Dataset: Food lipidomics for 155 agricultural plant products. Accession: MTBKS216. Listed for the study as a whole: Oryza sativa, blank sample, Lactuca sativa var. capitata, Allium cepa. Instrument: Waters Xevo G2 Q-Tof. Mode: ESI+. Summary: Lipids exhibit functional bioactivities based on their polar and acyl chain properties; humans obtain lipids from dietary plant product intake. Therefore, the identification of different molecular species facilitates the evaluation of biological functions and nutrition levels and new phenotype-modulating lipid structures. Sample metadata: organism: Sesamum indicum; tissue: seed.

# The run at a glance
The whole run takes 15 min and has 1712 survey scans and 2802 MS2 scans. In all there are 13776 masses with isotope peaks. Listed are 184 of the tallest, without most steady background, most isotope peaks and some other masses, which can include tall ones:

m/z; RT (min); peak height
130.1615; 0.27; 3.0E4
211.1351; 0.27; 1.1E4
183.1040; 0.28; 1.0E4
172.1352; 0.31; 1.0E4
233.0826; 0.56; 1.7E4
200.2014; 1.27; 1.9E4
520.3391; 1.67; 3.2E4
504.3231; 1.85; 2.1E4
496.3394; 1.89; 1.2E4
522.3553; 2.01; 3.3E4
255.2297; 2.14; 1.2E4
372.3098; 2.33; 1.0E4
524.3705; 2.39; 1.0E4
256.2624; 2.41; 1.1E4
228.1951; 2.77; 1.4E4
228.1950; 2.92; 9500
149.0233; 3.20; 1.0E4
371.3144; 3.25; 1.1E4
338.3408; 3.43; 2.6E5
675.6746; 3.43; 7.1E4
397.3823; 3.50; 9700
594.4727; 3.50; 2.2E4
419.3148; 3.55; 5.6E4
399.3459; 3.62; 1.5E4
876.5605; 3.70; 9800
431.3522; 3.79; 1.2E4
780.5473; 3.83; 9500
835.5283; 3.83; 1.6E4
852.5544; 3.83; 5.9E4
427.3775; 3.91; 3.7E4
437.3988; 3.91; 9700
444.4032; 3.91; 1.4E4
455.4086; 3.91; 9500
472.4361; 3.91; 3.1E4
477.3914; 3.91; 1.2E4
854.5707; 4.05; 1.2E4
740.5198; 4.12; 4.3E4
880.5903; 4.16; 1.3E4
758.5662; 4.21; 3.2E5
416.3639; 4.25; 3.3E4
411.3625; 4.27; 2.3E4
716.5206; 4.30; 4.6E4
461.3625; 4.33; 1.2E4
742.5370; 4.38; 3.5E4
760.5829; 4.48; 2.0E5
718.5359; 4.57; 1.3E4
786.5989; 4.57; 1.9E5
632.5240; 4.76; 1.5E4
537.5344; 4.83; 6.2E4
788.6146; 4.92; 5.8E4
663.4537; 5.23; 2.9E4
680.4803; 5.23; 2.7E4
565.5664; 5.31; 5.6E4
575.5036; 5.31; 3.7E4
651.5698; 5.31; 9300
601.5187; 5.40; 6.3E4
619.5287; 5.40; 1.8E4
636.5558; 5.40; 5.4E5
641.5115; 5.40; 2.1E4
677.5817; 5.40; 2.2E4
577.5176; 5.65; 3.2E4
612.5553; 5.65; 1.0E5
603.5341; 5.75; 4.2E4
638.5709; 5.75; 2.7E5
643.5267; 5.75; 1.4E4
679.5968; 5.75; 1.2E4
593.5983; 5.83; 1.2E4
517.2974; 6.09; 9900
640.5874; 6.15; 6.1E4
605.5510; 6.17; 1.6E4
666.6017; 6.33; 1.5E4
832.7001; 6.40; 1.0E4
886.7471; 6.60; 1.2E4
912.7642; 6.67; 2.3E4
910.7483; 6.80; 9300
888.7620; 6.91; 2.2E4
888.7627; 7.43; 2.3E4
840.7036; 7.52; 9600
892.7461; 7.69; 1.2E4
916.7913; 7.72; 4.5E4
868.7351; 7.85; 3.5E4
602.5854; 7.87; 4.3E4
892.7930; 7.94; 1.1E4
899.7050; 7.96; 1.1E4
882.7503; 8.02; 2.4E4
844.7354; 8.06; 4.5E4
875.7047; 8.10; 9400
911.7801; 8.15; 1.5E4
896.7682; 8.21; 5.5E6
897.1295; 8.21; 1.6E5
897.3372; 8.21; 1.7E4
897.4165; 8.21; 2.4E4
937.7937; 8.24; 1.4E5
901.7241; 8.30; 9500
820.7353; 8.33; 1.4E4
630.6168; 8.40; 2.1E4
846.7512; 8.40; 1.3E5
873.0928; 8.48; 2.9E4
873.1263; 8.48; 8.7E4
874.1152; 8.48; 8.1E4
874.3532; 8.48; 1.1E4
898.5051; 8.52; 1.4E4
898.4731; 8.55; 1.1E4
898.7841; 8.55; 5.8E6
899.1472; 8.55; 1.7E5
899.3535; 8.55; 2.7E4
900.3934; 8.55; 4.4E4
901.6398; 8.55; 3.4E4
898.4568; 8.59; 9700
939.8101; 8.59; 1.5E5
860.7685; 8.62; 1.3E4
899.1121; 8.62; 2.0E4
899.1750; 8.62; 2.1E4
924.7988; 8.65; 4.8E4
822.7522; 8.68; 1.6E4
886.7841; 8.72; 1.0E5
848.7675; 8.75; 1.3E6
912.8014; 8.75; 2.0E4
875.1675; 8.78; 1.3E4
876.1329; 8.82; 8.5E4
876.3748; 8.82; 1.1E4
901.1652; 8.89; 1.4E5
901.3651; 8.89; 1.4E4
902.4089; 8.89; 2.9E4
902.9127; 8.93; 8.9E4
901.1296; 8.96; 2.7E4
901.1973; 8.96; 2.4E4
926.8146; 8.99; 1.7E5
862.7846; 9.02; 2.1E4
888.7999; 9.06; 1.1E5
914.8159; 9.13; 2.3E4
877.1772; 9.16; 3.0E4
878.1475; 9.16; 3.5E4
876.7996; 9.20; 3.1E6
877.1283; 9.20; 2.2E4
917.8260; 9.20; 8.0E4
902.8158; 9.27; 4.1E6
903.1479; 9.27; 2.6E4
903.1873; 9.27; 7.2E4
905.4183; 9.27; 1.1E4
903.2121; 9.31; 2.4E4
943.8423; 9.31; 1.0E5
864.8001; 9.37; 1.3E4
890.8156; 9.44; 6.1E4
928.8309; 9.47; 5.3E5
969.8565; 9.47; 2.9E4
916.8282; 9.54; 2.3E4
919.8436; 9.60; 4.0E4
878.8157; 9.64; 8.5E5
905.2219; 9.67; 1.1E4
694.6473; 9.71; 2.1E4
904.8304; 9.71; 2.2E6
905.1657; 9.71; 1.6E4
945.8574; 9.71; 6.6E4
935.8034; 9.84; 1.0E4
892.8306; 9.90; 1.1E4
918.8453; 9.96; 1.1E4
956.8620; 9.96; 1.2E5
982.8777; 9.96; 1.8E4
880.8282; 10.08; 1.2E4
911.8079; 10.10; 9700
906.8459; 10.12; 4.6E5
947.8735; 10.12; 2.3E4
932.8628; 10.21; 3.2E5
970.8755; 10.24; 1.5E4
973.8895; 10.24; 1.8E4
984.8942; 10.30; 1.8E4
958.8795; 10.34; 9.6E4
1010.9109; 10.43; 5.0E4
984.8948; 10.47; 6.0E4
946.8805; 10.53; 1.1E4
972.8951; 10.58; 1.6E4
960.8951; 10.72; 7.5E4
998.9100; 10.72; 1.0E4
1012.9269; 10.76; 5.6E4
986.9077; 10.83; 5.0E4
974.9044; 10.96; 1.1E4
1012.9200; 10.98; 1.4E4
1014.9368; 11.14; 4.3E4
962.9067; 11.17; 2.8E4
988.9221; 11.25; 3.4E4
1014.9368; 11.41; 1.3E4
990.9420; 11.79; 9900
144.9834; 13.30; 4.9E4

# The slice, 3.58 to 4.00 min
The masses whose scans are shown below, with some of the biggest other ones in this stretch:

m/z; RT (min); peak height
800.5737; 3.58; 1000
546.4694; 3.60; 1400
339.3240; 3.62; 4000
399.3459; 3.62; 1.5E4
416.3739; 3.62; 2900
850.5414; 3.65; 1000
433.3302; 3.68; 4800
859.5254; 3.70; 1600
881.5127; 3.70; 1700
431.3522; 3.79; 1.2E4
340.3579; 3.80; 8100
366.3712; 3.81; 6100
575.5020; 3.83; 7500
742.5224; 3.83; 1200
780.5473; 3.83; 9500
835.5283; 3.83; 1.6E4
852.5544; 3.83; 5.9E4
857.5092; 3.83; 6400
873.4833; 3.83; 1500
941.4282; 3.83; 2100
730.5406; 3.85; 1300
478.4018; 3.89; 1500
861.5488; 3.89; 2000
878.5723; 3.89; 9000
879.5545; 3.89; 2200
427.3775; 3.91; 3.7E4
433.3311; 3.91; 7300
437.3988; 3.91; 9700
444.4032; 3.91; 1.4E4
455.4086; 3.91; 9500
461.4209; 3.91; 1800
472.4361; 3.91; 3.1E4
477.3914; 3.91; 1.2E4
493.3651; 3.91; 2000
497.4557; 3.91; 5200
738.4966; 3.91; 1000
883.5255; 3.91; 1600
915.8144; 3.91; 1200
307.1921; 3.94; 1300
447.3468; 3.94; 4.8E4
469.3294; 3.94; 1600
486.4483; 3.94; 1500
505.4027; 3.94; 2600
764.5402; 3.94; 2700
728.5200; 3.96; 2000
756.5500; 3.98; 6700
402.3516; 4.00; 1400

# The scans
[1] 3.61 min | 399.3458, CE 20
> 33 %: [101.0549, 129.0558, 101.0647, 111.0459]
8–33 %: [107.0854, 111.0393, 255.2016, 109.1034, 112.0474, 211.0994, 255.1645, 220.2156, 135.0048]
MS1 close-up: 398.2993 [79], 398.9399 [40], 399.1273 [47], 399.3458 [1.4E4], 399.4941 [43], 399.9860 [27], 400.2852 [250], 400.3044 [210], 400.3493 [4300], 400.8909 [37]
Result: Tentative composition C24H47O4+. A better scan would help confirm this. Some main peaks are unassigned, so the spectrum may be mixed.

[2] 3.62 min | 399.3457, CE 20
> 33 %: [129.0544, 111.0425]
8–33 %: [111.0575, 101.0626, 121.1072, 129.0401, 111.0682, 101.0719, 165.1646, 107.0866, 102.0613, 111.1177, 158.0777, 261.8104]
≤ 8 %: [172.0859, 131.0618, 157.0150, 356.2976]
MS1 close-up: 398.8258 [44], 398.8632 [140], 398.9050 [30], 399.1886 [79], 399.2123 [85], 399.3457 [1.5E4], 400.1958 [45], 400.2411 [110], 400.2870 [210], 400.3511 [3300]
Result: Tentative composition C24H47O4+. Some main peaks are unassigned, so the spectrum may be mixed.

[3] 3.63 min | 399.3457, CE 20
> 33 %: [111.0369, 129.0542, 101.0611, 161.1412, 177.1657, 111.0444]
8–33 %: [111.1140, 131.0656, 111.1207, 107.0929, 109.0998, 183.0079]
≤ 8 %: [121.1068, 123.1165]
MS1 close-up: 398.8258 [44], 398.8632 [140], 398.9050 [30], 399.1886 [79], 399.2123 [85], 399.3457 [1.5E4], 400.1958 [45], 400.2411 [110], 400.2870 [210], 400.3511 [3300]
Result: Tentative composition C24H47O4+. Some main peaks are unassigned, so the spectrum may be mixed.

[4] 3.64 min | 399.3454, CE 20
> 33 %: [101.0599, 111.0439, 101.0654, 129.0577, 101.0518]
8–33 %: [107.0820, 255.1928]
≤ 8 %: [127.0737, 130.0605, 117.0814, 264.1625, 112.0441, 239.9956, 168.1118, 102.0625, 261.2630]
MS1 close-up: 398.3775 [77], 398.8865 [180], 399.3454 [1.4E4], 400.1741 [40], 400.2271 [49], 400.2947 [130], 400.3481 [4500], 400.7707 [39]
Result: Likely formula C24H46O4 ([M+H]+, ion C24H47O4+). Class: Fatty Acyls. A better scan would help confirm this.
Possible structures for C24H46O4 [M+H]+ (probability):
- bis(7-methyloctyl) hexanedioate, CC(C)CCCCCCOC(=O)CCCCC(=O)OCCCCCCC(C)C 0.10
- 6-octadecoxy-6-oxohexanoic acid, CCCCCCCCCCCCCCCCCCOC(=O)CCCCC(=O)O 0.04
- other 0.86
Peak assignments:
- 111.0439: C6H7O2+
- 101.0599: C5H9O2+

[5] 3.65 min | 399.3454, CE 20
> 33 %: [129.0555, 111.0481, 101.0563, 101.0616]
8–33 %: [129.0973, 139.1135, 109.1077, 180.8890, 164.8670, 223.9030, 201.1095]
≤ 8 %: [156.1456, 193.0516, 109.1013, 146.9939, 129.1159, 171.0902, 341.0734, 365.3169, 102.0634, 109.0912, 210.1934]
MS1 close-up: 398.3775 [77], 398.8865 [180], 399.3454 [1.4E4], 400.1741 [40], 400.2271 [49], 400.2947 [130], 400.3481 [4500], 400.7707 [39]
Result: Composition C24H47O4+; not identified further. A better scan would help confirm this. Some main peaks are unassigned, so the spectrum may be mixed.

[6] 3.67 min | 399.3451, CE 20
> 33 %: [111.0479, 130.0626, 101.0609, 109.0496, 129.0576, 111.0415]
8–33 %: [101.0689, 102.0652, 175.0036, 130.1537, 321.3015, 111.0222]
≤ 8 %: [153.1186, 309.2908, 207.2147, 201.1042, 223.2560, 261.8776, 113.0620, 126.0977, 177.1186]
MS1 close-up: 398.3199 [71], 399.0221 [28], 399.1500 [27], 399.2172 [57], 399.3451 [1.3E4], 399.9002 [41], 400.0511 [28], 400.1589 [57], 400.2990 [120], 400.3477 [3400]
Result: Composition C24H47O4+; not identified further. A better scan would help confirm this. Some main peaks are unassigned, so the spectrum may be mixed.

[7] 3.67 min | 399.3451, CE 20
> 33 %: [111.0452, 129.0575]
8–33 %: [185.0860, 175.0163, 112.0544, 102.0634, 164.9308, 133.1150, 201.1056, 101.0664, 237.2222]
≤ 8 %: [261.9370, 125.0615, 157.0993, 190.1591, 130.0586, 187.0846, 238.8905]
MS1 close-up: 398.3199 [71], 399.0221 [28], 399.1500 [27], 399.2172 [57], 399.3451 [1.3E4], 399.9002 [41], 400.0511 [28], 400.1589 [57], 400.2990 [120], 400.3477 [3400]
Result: Tentative composition C24H47O4+. A better scan would help confirm this. Some main peaks are unassigned, so the spectrum may be mixed.

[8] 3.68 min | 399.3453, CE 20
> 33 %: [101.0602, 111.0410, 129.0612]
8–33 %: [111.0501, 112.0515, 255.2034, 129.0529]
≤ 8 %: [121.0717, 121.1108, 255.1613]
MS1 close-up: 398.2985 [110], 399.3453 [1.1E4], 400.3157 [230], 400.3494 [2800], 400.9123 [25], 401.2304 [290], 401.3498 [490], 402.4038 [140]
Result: Composition C24H47O4+; not identified further. A better scan would help confirm this. Some main peaks are unassigned, so the spectrum may be mixed.

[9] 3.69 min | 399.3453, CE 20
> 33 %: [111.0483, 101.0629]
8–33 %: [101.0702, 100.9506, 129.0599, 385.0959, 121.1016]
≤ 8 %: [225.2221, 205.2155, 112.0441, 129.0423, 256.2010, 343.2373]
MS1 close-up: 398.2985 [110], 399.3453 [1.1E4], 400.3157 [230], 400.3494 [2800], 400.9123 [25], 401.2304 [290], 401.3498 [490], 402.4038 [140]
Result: Composition C24H47O4+; not identified further. A better scan would help confirm this. Some main peaks are unassigned, so the spectrum may be mixed.

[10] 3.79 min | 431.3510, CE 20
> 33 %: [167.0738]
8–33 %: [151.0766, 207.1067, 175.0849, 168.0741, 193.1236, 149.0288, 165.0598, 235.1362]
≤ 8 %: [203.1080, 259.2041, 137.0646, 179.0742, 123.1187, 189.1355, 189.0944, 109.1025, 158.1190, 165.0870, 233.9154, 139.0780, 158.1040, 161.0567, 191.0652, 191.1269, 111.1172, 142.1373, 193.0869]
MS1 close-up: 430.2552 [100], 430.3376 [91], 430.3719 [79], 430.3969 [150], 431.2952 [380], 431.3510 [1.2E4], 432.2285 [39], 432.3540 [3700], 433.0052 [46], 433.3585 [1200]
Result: Tentative composition C28H47O3+. Some main peaks are unassigned, so the spectrum may be mixed.

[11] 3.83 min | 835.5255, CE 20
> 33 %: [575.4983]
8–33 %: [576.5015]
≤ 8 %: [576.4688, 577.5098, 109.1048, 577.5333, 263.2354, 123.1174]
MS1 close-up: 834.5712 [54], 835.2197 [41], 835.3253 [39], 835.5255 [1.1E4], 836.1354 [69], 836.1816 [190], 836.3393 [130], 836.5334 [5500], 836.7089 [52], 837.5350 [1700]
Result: A weak lead: PI 34:2, C43H79O13P, [M+H]+.

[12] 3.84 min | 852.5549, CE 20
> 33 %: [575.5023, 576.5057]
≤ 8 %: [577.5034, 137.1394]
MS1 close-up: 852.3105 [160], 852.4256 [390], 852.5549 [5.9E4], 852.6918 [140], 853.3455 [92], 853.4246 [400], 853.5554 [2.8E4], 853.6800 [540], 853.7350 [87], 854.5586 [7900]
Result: Comes out with scan 11, and the two masses fit one molecule, C43H79O13P, as [M+H]+ there and [M+NH4]+ here. PI 34:2, C43H79O13P, [M+NH4]+; phosphatidylinositol by its class-specific fragments.
Peak assignments:
- 577.5034: C33H69O7+
- 575.5023: C37H67O4+

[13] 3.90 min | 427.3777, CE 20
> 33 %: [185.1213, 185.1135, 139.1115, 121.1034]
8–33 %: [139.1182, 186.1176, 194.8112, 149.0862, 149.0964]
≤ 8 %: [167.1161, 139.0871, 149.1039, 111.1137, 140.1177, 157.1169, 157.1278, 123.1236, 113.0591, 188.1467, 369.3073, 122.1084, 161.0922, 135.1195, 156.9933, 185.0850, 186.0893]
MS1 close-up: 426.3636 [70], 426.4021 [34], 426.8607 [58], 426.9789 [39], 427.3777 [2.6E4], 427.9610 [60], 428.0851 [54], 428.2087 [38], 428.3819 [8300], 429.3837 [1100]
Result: Composition C26H51O4+; not identified further. Another ion of the same compound would help confirm this. Some main peaks are unassigned, so the spectrum may be mixed.

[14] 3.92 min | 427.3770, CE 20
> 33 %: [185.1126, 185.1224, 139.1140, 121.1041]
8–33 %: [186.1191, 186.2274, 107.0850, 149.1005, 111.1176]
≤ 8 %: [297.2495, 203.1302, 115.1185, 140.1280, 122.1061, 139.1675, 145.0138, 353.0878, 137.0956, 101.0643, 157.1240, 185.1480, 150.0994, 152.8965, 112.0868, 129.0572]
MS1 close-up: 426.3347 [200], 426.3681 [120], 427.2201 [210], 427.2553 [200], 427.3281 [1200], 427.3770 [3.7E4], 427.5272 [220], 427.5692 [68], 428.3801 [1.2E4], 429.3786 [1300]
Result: Composition C26H51O4+; not identified further. Another ion of the same compound would help confirm this. Some main peaks are unassigned, so the spectrum may be mixed.

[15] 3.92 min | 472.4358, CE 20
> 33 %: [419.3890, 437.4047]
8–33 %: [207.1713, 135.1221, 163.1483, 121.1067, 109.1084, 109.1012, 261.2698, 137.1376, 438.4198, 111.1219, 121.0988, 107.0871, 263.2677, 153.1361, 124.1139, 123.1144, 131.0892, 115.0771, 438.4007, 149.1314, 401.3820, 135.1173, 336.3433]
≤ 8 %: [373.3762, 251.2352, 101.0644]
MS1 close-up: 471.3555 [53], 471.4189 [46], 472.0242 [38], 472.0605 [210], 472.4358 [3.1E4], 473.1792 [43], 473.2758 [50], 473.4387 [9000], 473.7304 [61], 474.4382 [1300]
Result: Tentative composition C28H58NO4+.

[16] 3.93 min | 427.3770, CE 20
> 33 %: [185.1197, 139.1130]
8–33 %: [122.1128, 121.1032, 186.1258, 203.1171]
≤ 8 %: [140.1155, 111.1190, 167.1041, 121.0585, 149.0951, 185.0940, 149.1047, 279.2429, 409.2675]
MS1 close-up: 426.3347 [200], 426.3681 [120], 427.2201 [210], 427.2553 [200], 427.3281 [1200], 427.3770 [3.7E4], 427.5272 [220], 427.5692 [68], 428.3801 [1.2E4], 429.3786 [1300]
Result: Composition C26H51O4+; not identified further. Another ion of the same compound would help confirm this. Some main peaks are unassigned, so the spectrum may be mixed.

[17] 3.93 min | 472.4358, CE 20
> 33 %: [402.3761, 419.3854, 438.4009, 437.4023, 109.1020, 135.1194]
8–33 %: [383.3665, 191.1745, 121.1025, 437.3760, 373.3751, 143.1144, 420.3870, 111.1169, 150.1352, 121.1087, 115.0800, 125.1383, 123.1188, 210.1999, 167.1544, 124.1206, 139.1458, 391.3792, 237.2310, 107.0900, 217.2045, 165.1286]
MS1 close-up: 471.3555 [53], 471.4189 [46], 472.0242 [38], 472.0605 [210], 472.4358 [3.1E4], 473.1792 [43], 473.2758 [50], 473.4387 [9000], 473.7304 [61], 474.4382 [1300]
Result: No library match. Formula: undetermined. By mass alone: 167.1544 C10H19N2+, 165.1286 C11H17O+, 121.1025 C9H13+, 111.1169 C8H15+, 109.1020 C8H13+.

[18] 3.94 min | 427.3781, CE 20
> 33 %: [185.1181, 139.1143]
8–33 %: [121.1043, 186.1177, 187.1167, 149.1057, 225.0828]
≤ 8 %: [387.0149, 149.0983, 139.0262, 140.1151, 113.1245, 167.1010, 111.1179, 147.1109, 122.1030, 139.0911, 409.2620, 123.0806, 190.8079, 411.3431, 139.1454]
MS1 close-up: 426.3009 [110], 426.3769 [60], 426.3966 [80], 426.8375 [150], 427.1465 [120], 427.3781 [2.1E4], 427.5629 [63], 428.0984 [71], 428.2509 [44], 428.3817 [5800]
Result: Composition C26H51O4+; not identified further. Another ion of the same compound would help confirm this. Some main peaks are unassigned, so the spectrum may be mixed.

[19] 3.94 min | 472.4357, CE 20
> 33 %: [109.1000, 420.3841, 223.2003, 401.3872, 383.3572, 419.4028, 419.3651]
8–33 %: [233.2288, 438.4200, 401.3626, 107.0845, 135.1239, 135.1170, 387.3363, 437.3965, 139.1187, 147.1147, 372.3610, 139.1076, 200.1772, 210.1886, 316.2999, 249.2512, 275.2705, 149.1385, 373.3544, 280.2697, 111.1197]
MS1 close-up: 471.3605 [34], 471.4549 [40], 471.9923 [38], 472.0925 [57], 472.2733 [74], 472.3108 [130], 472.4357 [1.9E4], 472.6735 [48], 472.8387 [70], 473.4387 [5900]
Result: Tentative composition C28H58NO4+.

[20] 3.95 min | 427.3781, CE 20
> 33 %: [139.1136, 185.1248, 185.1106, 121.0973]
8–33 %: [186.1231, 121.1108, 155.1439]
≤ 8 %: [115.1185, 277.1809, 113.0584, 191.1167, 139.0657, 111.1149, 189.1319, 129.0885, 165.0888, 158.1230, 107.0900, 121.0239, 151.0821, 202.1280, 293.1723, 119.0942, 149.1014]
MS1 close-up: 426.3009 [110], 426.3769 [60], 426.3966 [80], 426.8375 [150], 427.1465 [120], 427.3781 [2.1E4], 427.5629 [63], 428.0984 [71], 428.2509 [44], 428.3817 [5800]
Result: Tentative composition C26H51O4+. A better scan would help confirm this. Some main peaks are unassigned, so the spectrum may be mixed.

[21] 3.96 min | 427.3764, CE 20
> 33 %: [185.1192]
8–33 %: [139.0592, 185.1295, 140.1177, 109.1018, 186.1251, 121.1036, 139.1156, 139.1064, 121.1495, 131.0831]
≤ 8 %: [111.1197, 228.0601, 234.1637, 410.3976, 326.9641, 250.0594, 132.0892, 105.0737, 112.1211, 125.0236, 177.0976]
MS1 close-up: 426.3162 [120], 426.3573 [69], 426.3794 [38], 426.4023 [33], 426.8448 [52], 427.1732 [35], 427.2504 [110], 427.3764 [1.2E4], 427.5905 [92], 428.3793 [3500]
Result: Tentative composition C26H51O4+. Some main peaks are unassigned, so the spectrum may be mixed.

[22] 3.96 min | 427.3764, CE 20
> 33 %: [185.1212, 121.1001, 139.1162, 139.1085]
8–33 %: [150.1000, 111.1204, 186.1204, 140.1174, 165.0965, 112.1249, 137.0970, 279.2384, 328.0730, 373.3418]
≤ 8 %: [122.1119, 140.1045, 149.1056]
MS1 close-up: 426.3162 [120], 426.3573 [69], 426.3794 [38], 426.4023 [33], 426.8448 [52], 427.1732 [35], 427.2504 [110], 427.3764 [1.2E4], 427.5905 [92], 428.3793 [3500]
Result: Tentative composition C26H51O4+. Another ion of the same compound would help confirm this. Some main peaks are unassigned, so the spectrum may be mixed.

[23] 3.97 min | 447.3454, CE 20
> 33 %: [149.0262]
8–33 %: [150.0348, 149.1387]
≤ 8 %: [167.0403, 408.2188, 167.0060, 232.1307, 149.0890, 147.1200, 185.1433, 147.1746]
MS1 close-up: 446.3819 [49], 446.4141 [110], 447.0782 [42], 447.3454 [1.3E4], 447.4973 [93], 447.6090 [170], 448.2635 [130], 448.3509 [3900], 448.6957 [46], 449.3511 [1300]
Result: Tentative composition C28H47O4+. Some main peaks are unassigned, so the spectrum may be mixed.

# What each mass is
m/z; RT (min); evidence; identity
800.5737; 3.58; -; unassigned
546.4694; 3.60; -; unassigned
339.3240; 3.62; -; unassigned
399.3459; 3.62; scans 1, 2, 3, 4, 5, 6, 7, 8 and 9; probably C24H46O4 [M+H]+
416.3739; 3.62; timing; probably [M+NH4]+ of the molecule that gives 399.3459 (C24H46O4)
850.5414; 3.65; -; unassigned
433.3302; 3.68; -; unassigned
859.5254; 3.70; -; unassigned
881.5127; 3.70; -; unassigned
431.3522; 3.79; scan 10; tentatively C28H47O3+ (the spectrum may be mixed)
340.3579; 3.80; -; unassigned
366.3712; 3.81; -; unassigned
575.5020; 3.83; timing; probably an in-source fragment of the molecule that gives 852.5544 (PI 34:2)
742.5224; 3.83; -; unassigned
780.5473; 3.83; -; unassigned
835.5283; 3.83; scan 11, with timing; probably [M+H]+ of the molecule that gives 852.5544 (PI 34:2)
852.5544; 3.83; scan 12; PI 34:2, C43H79O13P [M+NH4]+
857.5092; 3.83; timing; probably [M+Na]+ of the molecule that gives 852.5544 (PI 34:2)
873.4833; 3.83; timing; probably [M+K]+ of the molecule that gives 852.5544 (PI 34:2)
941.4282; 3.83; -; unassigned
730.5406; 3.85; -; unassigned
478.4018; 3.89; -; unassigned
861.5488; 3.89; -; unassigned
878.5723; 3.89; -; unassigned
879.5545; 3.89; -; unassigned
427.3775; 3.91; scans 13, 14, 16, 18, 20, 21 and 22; probably C26H51O4+ (the spectrum may be mixed)
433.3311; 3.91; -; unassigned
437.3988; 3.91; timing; probably [M+H-H2O]+ of the molecule that gives 472.4361 (tentatively C28H54O4)
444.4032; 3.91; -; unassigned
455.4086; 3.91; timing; probably [M+H]+ of the molecule that gives 472.4361 (tentatively C28H54O4)
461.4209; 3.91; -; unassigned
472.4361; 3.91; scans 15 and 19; tentatively C28H58NO4+, which with 455.4086, 477.3914, 493.3651 and 437.3988 fits [M+NH4]+ of C28H54O4
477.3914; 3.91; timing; probably [M+Na]+ of the molecule that gives 472.4361 (tentatively C28H54O4)
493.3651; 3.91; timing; probably [M+K]+ of the molecule that gives 472.4361 (tentatively C28H54O4)
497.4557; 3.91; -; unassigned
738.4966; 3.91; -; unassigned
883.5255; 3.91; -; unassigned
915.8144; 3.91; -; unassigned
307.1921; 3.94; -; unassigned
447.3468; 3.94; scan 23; tentatively C28H47O4+ (the spectrum may be mixed)
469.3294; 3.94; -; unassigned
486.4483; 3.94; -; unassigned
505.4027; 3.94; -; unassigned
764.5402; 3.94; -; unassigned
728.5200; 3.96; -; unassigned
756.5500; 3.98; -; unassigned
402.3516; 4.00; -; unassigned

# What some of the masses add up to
- At 3.62 min, 2 masses probably come from one molecule, C24H46O4: 399.3459 [M+H]+ and 416.3739 [M+NH4]+.
- At 3.83 min, 5 masses probably come from one molecule, PI 34:2 (C43H79O13P): 852.5544 [M+NH4]+, 835.5283 [M+H]+, 857.5092 [M+Na]+, 873.4833 [M+K]+ and 575.5020 fragment.
- At 3.91 min, 5 masses probably come from one molecule, C28H54O4: 472.4361 [M+NH4]+, 455.4086 [M+H]+, 477.3914 [M+Na]+, 493.3651 [M+K]+ and 437.3988 [M+H-H2O]+.